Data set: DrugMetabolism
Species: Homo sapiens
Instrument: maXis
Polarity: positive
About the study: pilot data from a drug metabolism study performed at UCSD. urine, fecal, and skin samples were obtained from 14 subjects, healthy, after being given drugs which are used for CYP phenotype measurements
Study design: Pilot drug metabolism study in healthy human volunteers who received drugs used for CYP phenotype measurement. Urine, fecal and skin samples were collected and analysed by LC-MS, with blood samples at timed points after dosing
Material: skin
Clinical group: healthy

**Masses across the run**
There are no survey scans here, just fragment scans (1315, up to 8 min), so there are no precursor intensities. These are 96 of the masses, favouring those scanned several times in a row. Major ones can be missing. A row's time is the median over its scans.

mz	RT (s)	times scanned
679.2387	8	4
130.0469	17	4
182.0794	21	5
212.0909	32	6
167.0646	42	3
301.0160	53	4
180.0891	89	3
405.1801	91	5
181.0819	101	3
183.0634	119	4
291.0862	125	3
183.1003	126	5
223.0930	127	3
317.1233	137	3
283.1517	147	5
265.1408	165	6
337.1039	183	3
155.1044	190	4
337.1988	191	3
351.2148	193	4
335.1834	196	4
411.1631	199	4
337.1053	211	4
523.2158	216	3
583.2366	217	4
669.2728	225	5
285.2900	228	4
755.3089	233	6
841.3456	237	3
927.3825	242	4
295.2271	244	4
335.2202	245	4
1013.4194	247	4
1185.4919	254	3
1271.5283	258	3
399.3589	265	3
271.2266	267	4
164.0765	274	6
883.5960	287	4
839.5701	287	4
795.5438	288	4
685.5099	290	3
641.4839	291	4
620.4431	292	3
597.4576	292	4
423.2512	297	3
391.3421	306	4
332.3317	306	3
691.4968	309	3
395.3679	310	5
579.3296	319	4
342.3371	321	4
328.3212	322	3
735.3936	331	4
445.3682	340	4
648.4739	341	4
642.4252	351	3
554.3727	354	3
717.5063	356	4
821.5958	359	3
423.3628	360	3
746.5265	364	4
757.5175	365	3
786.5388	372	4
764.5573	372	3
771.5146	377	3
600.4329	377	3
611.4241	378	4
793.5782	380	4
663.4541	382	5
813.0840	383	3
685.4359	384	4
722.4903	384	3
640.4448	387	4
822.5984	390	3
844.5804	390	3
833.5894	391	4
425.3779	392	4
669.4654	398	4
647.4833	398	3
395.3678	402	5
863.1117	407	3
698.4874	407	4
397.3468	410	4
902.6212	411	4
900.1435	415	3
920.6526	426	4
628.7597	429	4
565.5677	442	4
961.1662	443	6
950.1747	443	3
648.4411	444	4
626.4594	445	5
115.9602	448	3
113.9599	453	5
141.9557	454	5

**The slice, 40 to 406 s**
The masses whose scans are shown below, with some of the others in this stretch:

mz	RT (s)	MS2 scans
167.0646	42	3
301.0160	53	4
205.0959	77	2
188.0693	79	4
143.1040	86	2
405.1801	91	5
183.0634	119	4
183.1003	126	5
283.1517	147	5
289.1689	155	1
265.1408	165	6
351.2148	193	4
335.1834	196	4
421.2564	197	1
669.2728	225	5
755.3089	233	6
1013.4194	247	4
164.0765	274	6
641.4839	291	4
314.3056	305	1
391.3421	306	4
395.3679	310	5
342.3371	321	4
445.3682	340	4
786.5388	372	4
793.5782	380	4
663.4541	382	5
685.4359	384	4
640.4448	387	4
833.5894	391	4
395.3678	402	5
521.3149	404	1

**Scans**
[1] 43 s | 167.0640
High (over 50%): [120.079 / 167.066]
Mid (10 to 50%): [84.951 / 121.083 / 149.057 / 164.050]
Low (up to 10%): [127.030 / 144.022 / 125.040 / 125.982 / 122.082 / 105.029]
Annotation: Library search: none. Tentative formulas, best first: C8H11N2S+ 0.24.

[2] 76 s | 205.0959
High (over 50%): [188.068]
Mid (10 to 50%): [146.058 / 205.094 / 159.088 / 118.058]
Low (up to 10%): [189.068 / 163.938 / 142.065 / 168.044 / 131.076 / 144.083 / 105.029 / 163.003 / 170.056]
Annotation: Likely Tryptophan, NC(Cc1c[nH]c2ccccc12)C(=O)O (C11H12N2O2, [M+H]+). Estimated probability 0.87. Likely class: Indoles and derivatives. This scan alone may not settle the call.
Annotated peaks:
142.065: C10H8N+ (loss of CH5NO2)
146.058: C9H8NO+ (loss of C2H5NO)
188.068: C11H10NO2+ (loss of NH3)
205.094: C11H13N2O2+ (precursor)
Chance of each structure for C11H12N2O2 [M+H]+:
Tryptophan, NC(Cc1c[nH]c2ccccc12)C(=O)O: 87%
other: 13%

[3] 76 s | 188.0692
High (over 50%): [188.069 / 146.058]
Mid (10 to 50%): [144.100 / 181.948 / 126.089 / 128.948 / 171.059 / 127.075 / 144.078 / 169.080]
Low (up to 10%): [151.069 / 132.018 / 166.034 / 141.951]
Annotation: Elutes with scan 2, and together they fit one molecule, C11H12N2O2, as [M+H]+ there and [M+H-NH3]+ here. The ion is then C11H10NO2+.

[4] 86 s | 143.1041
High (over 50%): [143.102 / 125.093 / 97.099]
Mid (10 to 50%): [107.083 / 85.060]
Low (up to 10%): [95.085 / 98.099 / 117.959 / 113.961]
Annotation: Ion formula probably C6H16NaO2+. Another ion of the same compound would help confirm this. Estimated probability 0.85.
Annotated peaks:
125.093: C6H14NaO+ (loss of H2O)
143.102: C6H16NaO2+ (precursor)

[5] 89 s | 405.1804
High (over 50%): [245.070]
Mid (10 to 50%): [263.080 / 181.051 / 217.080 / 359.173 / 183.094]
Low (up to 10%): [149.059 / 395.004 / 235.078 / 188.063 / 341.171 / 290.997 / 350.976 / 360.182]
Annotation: Ion formula probably C24H25N2O4+. This scan alone may not settle the call. Estimated probability 0.79.
Annotated peaks:
149.059: C9H9O2+
245.070: C16H9N2O+ (loss of C8H16O3)
263.080: C16H11N2O2+ (loss of C8H14O2)
359.173: C23H23N2O2+ (loss of CH2O2)

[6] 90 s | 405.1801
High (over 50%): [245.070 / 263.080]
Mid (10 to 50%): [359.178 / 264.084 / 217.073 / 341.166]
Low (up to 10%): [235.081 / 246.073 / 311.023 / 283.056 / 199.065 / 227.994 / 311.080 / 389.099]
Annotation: Ion formula probably C24H25N2O4+. This scan alone may not settle the call. Estimated probability 0.77.
Annotated peaks:
217.073: C15H9N2+ (loss of C9H16O4)
245.070: C16H9N2O+ (loss of C8H16O3)
263.080: C16H11N2O2+ (loss of C8H14O2)
341.166: C23H21N2O+ (loss of CH2O2 + H2O)

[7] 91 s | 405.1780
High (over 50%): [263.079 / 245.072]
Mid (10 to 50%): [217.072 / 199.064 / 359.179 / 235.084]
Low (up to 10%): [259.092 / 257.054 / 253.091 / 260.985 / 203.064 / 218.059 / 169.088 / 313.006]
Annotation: Ion formula probably C24H25N2O4+. This scan alone may not settle the call. Estimated probability 0.63.
Annotated peaks:
218.059: C15H8NO+ (loss of C9H17NO3)
235.084: C15H11N2O+ (loss of C9H14O3)
245.072: C16H9N2O+ (loss of C8H16O3)
257.054: C13H9N2O4+ (loss of C11H16)
263.079: C16H11N2O2+ (loss of C8H14O2)

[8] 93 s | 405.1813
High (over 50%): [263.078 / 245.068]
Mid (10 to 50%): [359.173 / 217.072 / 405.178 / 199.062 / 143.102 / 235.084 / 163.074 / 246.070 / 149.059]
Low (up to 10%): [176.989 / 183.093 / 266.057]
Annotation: Ion formula probably C24H25N2O4+. This scan alone may not settle the call. Estimated probability 0.77.
Annotated peaks:
149.059: C9H9O2+
163.074: C10H11O2+
235.084: C15H11N2O+ (loss of C9H14O3)
245.068: C16H9N2O+ (loss of C8H16O3)
263.078: C16H11N2O2+ (loss of C8H14O2)
359.173: C23H23N2O2+ (loss of CH2O2)
405.178: C24H25N2O4+ (precursor)

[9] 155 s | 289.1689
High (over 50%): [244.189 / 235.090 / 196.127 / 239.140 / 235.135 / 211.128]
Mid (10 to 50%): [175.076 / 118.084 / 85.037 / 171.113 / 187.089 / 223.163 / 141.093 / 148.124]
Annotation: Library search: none. No formula scored well. Mass differences fit 3 H2O to 235.135.

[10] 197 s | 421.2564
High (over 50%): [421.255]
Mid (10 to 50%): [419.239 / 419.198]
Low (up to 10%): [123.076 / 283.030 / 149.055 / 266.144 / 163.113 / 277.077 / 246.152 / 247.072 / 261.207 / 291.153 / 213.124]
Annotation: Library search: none. No formula scored well.

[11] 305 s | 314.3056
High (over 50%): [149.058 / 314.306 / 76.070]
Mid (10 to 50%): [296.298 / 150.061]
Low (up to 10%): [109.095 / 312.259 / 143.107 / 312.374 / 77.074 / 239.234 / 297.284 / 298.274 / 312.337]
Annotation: Ion formula probably C19H40NO2+. Some main peaks are unassigned, so the spectrum may be mixed.

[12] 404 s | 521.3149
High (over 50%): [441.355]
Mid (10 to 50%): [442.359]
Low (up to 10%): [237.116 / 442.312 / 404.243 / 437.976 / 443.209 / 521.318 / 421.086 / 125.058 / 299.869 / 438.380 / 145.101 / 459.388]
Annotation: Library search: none. Tentative formulas, best first: C26H51O6P2+ 0.19.

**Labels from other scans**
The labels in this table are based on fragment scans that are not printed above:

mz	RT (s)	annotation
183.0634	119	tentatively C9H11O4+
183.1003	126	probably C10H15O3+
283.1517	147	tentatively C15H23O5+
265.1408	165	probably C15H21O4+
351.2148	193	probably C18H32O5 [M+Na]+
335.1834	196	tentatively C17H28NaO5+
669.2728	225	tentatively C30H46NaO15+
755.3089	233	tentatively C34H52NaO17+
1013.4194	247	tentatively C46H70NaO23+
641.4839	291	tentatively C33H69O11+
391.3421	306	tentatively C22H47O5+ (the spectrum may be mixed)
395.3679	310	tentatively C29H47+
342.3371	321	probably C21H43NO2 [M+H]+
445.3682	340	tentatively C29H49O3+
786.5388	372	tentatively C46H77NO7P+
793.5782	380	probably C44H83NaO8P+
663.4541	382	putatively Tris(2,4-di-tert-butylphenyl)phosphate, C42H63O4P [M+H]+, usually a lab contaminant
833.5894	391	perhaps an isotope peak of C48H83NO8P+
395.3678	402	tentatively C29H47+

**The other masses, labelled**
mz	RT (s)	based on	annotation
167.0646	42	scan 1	not assigned
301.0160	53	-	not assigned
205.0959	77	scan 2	likely Tryptophan, C11H12N2O2 [M+H]+
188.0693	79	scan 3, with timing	probably [M+H-NH3]+ of the molecule that gives 205.0959 (likely Tryptophan)
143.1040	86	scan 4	tentatively C6H16NaO2+
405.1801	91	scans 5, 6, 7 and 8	tentatively C24H25N2O4+
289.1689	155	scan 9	not assigned
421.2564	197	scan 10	not assigned
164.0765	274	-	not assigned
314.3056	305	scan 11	tentatively C19H40NO2+ (the spectrum may be mixed)
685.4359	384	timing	probably [M+Na]+ of the molecule that gives 663.4541 (putatively Tris(2,4-di-tert-butylphenyl)phosphate), usually a lab contaminant
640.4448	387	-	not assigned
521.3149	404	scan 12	not assigned

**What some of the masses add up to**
- At 77 s, 2 masses probably come from one molecule, likely Tryptophan (C11H12N2O2): 205.0959 [M+H]+ and 188.0693 [M+H-NH3]+.
- At 382 s, 2 masses probably come from one molecule, putatively Tris(2,4-di-tert-butylphenyl)phosphate (C42H63O4P), usually a lab contaminant: 663.4541 [M+H]+ and 685.4359 [M+Na]+.